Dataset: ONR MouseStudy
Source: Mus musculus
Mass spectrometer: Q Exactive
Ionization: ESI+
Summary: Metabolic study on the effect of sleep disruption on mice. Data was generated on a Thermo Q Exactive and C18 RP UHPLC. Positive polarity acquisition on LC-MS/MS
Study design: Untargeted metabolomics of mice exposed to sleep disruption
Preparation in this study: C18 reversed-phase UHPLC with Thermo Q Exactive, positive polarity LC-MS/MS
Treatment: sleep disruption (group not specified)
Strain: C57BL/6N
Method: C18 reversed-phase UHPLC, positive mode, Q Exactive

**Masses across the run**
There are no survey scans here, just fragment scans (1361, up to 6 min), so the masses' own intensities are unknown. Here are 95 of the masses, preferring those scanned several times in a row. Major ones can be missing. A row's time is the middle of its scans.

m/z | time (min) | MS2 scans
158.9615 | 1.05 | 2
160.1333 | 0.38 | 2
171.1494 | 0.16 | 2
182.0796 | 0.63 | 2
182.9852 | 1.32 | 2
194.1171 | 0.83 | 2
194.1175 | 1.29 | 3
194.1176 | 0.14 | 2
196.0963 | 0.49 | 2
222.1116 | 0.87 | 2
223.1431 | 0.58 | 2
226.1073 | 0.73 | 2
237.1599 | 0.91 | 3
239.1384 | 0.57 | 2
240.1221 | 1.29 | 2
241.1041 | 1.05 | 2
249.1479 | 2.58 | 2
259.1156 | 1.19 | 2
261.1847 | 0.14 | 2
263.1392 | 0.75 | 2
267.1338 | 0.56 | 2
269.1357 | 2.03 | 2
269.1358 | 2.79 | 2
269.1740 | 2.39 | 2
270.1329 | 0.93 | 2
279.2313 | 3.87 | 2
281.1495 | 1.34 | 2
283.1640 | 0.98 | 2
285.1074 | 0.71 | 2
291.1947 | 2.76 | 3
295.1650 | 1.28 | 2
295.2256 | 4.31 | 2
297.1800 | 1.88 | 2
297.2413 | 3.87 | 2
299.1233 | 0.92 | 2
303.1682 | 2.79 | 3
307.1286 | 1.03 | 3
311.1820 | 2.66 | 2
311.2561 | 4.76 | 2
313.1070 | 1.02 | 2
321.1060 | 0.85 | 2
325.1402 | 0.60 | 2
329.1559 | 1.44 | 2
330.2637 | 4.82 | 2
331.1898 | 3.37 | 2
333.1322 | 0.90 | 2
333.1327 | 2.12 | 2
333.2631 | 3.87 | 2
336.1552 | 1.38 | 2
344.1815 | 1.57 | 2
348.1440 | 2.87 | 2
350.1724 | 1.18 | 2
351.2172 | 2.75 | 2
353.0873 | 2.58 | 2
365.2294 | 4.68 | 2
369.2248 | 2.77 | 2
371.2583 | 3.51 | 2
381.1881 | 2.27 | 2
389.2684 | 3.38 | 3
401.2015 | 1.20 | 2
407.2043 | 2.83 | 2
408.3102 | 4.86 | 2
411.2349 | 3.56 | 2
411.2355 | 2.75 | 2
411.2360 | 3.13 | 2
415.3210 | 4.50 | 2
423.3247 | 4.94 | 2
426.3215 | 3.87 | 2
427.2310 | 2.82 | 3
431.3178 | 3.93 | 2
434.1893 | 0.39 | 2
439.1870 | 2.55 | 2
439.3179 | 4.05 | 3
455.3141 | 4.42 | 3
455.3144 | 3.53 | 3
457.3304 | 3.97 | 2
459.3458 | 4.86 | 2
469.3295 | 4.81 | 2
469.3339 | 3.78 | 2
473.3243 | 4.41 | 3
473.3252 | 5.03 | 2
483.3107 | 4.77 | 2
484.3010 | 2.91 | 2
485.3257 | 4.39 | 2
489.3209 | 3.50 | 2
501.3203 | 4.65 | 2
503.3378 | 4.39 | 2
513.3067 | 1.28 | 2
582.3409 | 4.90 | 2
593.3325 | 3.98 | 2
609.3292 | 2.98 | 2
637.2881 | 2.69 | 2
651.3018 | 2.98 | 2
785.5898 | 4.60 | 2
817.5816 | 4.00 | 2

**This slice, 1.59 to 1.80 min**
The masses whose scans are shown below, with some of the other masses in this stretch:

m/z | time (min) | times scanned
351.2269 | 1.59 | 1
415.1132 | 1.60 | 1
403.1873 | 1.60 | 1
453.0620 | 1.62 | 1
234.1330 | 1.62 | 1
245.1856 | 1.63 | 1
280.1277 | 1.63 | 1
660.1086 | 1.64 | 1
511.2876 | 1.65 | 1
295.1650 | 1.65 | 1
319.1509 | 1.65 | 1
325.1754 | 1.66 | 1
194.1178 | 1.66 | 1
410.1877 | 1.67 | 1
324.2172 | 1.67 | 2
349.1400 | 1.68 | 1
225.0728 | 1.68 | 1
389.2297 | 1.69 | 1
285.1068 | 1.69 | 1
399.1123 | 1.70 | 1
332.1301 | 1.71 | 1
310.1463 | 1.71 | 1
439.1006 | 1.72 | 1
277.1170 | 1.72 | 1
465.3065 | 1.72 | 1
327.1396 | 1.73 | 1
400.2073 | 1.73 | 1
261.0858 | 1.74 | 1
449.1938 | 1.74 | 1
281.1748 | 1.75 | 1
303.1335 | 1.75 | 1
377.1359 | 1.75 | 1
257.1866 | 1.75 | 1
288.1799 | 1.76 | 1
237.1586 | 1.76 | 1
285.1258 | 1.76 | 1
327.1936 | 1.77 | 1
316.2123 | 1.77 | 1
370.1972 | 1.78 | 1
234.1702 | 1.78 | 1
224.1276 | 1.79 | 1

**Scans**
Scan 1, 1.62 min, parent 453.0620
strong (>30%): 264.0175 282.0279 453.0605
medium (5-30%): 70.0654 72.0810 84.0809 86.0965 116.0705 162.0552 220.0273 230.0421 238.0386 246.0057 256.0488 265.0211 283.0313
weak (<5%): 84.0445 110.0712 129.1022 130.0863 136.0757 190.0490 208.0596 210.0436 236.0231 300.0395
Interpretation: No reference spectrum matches. Formula candidates: C15H21N2O10S2+ 0.16. Low-mass fragments fit 116.0705 C5H10NO2+, 86.0965 C5H12N+, 84.0809 C5H10N+, 72.0810 C4H10N+, 70.0654 C4H8N+.

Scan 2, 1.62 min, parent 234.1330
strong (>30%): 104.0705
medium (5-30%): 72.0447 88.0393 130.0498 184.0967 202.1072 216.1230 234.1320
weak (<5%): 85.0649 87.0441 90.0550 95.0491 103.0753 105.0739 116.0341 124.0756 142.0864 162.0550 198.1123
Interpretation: Tentatively Methyl pantothenate, COC(=O)CCNC(=O)C(O)C(C)(C)CO (C10H19NO5, [M+H]+). Estimated probability 0.65. Likely class: Carboxylic acids and derivatives.
Possible structures for C10H19NO5 [M+H]+ (probability): Methyl pantothenate, COC(=O)CCNC(=O)C(O)C(C)(C)CO, p=65%; not listed, p=35%
Assigned peaks: 234.1320 precursor; 216.1230 C10H18NO4+ (H2O lost); 202.1072 C9H16NO4+ (CH4O lost); 184.0967 C9H14NO3+; 130.0498 C5H8NO3+; 124.0756 C7H10NO+; 104.0705 C4H10NO2+; 88.0393 C3H6NO2+; 85.0649 C5H9O+; 72.0447 C3H6NO+

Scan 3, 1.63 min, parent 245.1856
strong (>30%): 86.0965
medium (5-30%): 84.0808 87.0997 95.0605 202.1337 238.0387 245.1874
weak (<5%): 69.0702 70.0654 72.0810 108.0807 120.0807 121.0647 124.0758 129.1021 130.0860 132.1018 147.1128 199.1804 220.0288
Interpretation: Formula C12H24N2O3, ion [M+H]+. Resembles Leucylleucine (CC(C)CC(N)C(=O)NC(CC(C)C)C(=O)O) but not peak for peak; possibly an isomer. The spectrum does not separate it from H-Leu-Ile-OH (CCC(C)C(NC(=O)C(N)CC(C)C)C(=O)O). Compound class: Carboxylic acids and derivatives.
Assigned peaks: 245.1874 precursor; 199.1804 C11H23N2O+ (CH2O2 lost); 132.1018 C6H14NO2+; 129.1021 C6H13N2O+; 120.0807 C8H10N+; 86.0965 C5H12N+; 84.0808 C5H10N+; 72.0810 C4H10N+; 70.0654 C4H8N+

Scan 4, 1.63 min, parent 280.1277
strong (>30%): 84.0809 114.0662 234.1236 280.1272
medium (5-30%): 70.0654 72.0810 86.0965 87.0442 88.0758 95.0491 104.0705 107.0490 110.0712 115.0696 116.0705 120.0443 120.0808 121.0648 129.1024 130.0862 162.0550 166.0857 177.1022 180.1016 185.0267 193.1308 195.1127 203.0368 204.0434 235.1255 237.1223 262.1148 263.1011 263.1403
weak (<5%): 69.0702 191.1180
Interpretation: Likely formula C13H17N3O4 ([M+H]+, ion C13H18N3O4+). Estimated probability 0.73.
Assigned peaks: 280.1272 precursor; 263.1011 C13H15N2O4+ (NH3 lost); 237.1223 C12H17N2O3+ (HNCO lost); 234.1236 C12H16N3O2+ (CH2O2 lost); 195.1127 C10H15N2O2+ (C3H3NO2 lost); 180.1016 C10H14NO2+; 177.1022 C10H13N2O+; 166.0857 C9H12NO2+; 162.0550 C9H8NO2+; 130.0862 C6H12NO2+; 129.1024 C6H13N2O+; 121.0648 C8H9O+; 120.0808 C8H10N+; 120.0443 C7H6NO+; 114.0662 C4H8N3O+; 110.0712 C5H8N3+; 107.0490 C7H7O+; 104.0705 C4H10NO2+; 95.0491 C6H7O+; 88.0758 C4H10NO+; 87.0442 C4H7O2+; 86.0965 C5H12N+; 84.0809 C5H10N+; 72.0810 C4H10N+; 70.0654 C4H8N+

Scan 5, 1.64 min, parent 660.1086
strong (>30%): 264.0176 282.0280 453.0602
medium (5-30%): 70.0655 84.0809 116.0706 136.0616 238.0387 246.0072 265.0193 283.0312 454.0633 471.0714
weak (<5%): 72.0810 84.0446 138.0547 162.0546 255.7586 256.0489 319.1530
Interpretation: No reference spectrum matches. No formula scored well. Low-mass fragments fit 116.0706 C5H10NO2+, 84.0809 C5H10N+, 70.0655 C4H8N+.

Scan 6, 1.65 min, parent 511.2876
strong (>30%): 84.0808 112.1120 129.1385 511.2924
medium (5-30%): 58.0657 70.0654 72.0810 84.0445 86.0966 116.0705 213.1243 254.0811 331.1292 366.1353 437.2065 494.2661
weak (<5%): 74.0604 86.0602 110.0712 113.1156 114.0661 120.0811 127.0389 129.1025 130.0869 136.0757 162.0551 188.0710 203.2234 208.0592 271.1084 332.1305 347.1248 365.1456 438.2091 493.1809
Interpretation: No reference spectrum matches. No formula scored well. Low-mass fragments fit 129.1385 C7H17N2+, 120.0811 C8H10N+, 116.0705 C5H10NO2+, 112.1120 C7H14N+, 86.0966 C5H12N+, 84.0808 C5H10N+, 84.0445 C4H6NO+, 72.0810 C4H10N+, 70.0654 C4H8N+, 58.0657 C3H8N+.

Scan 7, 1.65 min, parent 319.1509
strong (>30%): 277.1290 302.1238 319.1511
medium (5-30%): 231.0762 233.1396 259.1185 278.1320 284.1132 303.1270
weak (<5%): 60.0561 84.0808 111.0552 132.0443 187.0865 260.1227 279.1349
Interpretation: Best ion formula, uncertain: C14H19N6O3+. Estimated probability 0.77.
Assigned peaks: 319.1511 precursor; 302.1238 C14H16N5O3+ (NH3 lost); 284.1132 C14H14N5O2+ (H2O + NH3 lost); 277.1290 C13H17N4O3+ (CH2N2 lost); 259.1185 C13H15N4O2+ (CH4N2O lost); 233.1396 C12H17N4O+ (C2H2N2O2 lost); 231.0762 C12H11N2O3+ (C2H8N4 lost); 132.0443 C8H6NO+

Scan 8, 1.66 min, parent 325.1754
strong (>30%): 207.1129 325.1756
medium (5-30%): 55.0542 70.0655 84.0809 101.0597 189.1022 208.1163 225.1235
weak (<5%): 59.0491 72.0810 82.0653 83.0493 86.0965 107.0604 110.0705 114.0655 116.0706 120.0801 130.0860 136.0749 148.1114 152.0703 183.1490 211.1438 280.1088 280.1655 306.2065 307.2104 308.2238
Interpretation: Best ion formula, uncertain: C16H25N2O5+. This spectrum alone may not be enough to confirm it. Estimated probability 0.71.
Assigned peaks: 325.1756 precursor; 225.1235 C11H17N2O3+; 207.1129 C11H15N2O2+; 189.1022 C11H13N2O+; 116.0706 C5H10NO2+; 107.0604 C6H7N2+; 101.0597 C5H9O2+; 86.0965 C5H12N+; 84.0809 C5H10N+; 83.0493 C5H7O+; 82.0653 C5H8N+; 72.0810 C4H10N+; 70.0655 C4H8N+; 55.0542 C4H7+

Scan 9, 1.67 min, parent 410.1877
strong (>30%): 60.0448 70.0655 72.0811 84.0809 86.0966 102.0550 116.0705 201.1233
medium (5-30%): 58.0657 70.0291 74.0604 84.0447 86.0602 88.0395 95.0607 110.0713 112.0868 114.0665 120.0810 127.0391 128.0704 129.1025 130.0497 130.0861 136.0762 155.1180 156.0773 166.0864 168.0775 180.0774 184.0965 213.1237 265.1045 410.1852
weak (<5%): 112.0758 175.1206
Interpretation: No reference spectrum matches. No formula scored well. Low-mass fragments fit 136.0762 C8H10NO+, 130.0497 C5H8NO3+, 129.1025 C6H13N2O+, 120.0810 C8H10N+, 116.0705 C5H10NO2+, 102.0550 C4H8NO2+, 95.0607 C5H7N2+, 88.0395 C3H6NO2+, 86.0966 C5H12N+, 86.0602 C4H8NO+, 84.0809 C5H10N+, 84.0447 C4H6NO+, 74.0604 C3H8NO+, 72.0811 C4H10N+, 70.0655 C4H8N+, 70.0291 C3H4NO+, 60.0448 C2H6NO+, 58.0657 C3H8N+.

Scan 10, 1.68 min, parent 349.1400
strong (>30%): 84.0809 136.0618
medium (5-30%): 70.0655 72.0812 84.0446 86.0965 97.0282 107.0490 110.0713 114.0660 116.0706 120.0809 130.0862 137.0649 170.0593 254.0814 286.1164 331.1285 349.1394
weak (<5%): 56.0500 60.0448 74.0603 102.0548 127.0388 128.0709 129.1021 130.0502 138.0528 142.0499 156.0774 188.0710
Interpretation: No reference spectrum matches. No formula scored well. Mass differences fit H2O to 331.1285. Low-mass fragments fit 120.0809 C8H10N+, 116.0706 C5H10NO2+, 86.0965 C5H12N+, 84.0809 C5H10N+, 84.0446 C4H6NO+, 72.0812 C4H10N+, 70.0655 C4H8N+.

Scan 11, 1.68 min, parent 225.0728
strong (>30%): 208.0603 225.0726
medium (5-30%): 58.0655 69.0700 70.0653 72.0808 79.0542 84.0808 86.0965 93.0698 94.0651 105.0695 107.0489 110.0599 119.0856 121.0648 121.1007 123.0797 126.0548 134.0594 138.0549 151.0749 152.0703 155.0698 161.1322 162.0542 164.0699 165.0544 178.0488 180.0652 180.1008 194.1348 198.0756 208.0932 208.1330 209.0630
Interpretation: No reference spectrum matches. No formula scored well. Low-mass fragments fit 94.0651 C6H8N+, 93.0698 C7H9+, 79.0542 C6H7+, 72.0808 C4H10N+, 69.0700 C5H9+.

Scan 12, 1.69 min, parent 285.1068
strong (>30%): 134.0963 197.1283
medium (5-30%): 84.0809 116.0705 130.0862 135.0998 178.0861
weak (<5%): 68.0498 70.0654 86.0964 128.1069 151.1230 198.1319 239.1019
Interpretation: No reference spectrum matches. Formula candidates: C12H17N2O6+ 0.75. If right, neutral C12H16N2O6, [M+H]+. Assuming C12H17N2O6+: assigned ions: 239.1019 C11H15N2O4+, 197.1283 C10H17N2O2+, 178.0861 C10H12NO2+, 134.0963 C9H12N+, 130.0862 C6H12NO2+, 116.0705 C5H10NO2+, 84.0809 C5H10N+.

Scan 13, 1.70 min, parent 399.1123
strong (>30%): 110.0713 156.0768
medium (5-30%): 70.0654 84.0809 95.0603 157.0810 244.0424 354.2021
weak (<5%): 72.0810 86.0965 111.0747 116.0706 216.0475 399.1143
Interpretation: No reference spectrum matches. No formula scored well. Low-mass fragments fit 95.0603 C5H7N2+, 84.0809 C5H10N+, 70.0654 C4H8N+.

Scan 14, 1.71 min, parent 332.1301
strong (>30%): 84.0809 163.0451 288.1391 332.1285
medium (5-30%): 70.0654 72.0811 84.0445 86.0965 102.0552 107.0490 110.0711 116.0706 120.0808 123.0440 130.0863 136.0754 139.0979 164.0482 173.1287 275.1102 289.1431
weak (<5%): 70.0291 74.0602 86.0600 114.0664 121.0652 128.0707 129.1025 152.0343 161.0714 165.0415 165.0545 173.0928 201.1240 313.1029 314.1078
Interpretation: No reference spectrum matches. No formula scored well. Mass differences fit CO2 to 288.1391. Low-mass fragments fit 129.1025 C6H13N2O+, 121.0652 C8H9O+, 120.0808 C8H10N+, 116.0706 C5H10NO2+, 102.0552 C4H8NO2+, 86.0965 C5H12N+, 86.0600 C4H8NO+, 84.0809 C5H10N+, 84.0445 C4H6NO+, 74.0602 C3H8NO+, 72.0811 C4H10N+, 70.0654 C4H8N+, 70.0291 C3H4NO+.

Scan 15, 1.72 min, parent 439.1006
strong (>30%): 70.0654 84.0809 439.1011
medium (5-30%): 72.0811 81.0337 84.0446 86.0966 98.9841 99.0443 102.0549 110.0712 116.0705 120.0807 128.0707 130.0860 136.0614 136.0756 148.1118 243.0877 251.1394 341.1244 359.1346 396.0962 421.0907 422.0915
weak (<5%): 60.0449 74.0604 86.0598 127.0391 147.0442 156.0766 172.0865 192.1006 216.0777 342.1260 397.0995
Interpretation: Likely formula C17H19N4O8P ([M+H]+, ion C17H20N4O8P+). Estimated probability 0.91. Likely class: Pteridines and derivatives.
Possible structures for C17H19N4O8P [M+H]+ (probability): Cc1cc2nc3c(O)nc(=O)nc-3n(CC(O)C(O)C3COP(=O)(O)O3)c2cc1C, p=14%; Cc1cc2nc3c(=O)[nH]c(=O)nc-3n(CC(O)C3OP(=O)(O)OCC3O)c2cc1C (in silico), p=3%; not listed, p=83%
Assigned peaks: 439.1011 precursor; 421.0907 C17H18N4O7P+ (H2O lost); 396.0962 C16H19N3O7P+ (HNCO lost); 359.1346 C17H19N4O5+ (HPO3 lost); 341.1244 C17H17N4O4+ (H3PO4 lost); 172.0865 C10H10N3+; 156.0766 C6H10N3O2+; 148.1118 C10H14N+; 147.0442 C9H7O2+; 136.0756 C8H10NO+; 136.0614 C4H10NO4+; 130.0860 C6H12NO2+; 128.0707 C6H10NO2+; 127.0391 C6H7O3+; 120.0807 C8H10N+; 116.0705 C5H10NO2+; 110.0712 C5H8N3+; 102.0549 C4H8NO2+; 99.0443 C5H7O2+; 98.9841 H4O4P+; 86.0966 C5H12N+; 86.0598 C4H8NO+; 84.0809 C5H10N+; 84.0446 C4H6NO+; 81.0337 C5H5O+; 74.0604 C3H8NO+; 72.0811 C4H10N+; 70.0654 C4H8N+; 60.0449 C2H6NO+

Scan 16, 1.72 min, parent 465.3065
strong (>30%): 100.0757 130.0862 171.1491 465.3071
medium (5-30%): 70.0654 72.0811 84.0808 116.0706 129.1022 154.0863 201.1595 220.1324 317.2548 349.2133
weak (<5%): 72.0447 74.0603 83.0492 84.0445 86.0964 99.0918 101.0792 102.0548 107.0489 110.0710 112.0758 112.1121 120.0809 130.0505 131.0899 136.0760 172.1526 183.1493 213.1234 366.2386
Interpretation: Likely formula C24H40N4O5 ([M+H]+, ion C24H41N4O5+). Estimated probability 0.75.
Possible structures for C24H40N4O5 [M+H]+ (probability): CC(=O)NCCCNCCCCN(CCCNC(=O)C(C)O)C(=O)CCc1ccc(O)cc1 (in silico), p=11%; not listed, p=89%
Assigned peaks: 465.3071 precursor; 349.2133 C19H29N2O4+; 317.2548 C15H33N4O3+; 220.1324 C13H18NO2+; 201.1595 C10H21N2O2+; 171.1491 C9H19N2O+; 154.0863 C8H12NO2+; 130.0862 C6H12NO2+; 129.1022 C6H13N2O+; 116.0706 C5H10NO2+; 102.0548 C4H8NO2+; 100.0757 C5H10NO+; 86.0964 C5H12N+; 84.0808 C5H10N+; 72.0811 C4H10N+; 70.0654 C4H8N+

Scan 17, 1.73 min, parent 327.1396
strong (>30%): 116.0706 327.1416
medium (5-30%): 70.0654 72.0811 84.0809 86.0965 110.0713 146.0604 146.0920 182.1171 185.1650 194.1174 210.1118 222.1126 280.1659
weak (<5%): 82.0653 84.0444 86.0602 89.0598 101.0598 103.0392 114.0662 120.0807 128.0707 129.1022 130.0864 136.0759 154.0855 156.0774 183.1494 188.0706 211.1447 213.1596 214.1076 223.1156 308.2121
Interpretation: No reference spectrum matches. No formula scored well. Low-mass fragments fit 120.0807 C8H10N+, 116.0706 C5H10NO2+, 103.0392 C4H7O3+, 89.0598 C4H9O2+, 86.0965 C5H12N+, 86.0602 C4H8NO+, 84.0809 C5H10N+, 84.0444 C4H6NO+, 82.0653 C5H8N+, 72.0811 C4H10N+, 70.0654 C4H8N+.

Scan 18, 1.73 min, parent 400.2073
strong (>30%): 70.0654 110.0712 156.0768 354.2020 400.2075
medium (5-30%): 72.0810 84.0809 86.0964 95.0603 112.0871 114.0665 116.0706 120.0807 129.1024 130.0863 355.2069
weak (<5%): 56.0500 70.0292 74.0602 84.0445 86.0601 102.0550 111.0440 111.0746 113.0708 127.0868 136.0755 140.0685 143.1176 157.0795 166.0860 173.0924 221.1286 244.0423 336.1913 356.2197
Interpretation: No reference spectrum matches. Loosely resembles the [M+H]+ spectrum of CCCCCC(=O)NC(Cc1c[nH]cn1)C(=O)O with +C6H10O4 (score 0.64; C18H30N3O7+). Formula candidates: C18H30N3O7+ 0.75. If right, neutral C18H29N3O7, [M+H]+. Assuming C18H30N3O7+: assigned product ions: 356.2197 C17H30N3O5+, 354.2020 C17H28N3O5+, 336.1913 C17H26N3O4+, 221.1286 C12H17N2O2+, 173.0924 C7H13N2O3+, 166.0860 C9H12NO2+, 156.0768 C6H10N3O2+, 143.1176 C7H15N2O+, 136.0755 C8H10NO+, 130.0863 C6H12NO2+, 129.1024 C6H13N2O+, 120.0807 C8H10N+, 116.0706 C5H10NO2+, 114.0665 C4H8N3O+, 113.0708 C5H9N2O+, 112.0871 C5H10N3+, 111.0440 C6H7O2+, 110.0712 C5H8N3+, 95.0603 C5H7N2+, 86.0964 C5H12N+, 86.0601 C4H8NO+, 84.0809 C5H10N+, 84.0445 C4H6NO+, 74.0602 C3H8NO+, 72.0810 C4H10N+, 70.0654 C4H8N+. Mass differences fit CH2O2 to 354.2020.

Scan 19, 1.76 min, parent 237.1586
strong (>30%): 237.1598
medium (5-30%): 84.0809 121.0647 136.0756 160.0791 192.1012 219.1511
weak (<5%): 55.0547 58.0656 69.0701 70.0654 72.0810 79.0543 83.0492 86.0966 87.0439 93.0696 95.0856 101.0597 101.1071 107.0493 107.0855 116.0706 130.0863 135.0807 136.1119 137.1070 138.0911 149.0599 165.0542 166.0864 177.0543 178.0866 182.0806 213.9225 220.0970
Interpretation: Best ion formula, uncertain: C13H21N2O2+. This scan alone may not settle the call. Estimated probability 0.83.
Assigned peaks: 237.1598 precursor; 192.1012 C11H14NO2+ (C2H7N lost); 178.0866 C10H12NO2+ (C3H9N lost); 166.0864 C9H12NO2+ (C4H9N lost); 149.0599 C9H9O2+ (C4H12N2 lost); 138.0911 C8H12NO+ (C5H9NO lost); 137.1070 C8H13N2+; 136.1119 C9H14N+; 136.0756 C8H10NO+; 135.0807 C9H11O+; 130.0863 C6H12NO2+; 121.0647 C8H9O+; 116.0706 C5H10NO2+; 107.0855 C8H11+; 107.0493 C7H7O+; 101.1071 C5H13N2+; 101.0597 C5H9O2+; 95.0856 C7H11+; 93.0696 C7H9+; 87.0439 C4H7O2+; 86.0966 C5H12N+; 84.0809 C5H10N+; 83.0492 C5H7O+; 79.0543 C6H7+; 72.0810 C4H10N+; 70.0654 C4H8N+; 69.0701 C5H9+; 58.0656 C3H8N+; 55.0547 C4H7+

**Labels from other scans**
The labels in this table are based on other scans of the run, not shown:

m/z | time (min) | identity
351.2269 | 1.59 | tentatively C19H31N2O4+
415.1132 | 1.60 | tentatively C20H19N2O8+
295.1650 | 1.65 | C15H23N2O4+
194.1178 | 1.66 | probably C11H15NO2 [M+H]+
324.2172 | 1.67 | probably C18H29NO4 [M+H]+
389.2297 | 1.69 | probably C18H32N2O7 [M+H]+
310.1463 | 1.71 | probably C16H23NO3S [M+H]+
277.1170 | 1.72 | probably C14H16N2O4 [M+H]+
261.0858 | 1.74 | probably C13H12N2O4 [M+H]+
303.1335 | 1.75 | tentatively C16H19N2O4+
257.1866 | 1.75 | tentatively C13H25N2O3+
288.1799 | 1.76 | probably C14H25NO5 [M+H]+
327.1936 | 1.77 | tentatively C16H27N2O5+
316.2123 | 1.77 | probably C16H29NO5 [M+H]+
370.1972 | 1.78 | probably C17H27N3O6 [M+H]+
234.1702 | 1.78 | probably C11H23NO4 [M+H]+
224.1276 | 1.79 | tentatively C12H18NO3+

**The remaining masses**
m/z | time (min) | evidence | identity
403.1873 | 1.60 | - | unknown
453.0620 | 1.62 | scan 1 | unknown
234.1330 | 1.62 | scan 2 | tentatively Methyl pantothenate, C10H19NO5 [M+H]+
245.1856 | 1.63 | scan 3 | tentatively Leucylleucine or an isomer, C12H24N2O3 [M+H]+
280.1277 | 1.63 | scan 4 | probably C13H17N3O4 [M+H]+
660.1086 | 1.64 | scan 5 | unknown
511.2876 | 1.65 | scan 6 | unknown
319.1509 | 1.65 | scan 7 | tentatively C14H19N6O3+
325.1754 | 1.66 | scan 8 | tentatively C16H25N2O5+
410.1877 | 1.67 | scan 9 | unknown
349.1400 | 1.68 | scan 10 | unknown
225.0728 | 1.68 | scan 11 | unknown
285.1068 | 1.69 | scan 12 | unknown
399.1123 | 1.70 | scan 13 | unknown
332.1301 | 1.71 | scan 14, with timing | probably [M+Na]+ of the molecule that gives 310.1463 (C16H23NO3S)
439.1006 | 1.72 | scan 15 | probably C17H19N4O8P [M+H]+
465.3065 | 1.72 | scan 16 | probably C24H40N4O5 [M+H]+
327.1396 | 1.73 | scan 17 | unknown
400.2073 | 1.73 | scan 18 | unknown
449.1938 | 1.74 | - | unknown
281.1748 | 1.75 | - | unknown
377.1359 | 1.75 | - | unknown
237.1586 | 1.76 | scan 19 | tentatively C13H21N2O2+
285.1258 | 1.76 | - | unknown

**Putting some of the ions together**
- At 1.71 min, 2 masses probably come from one molecule, C16H23NO3S: 310.1463 [M+H]+ and 332.1301 [M+Na]+.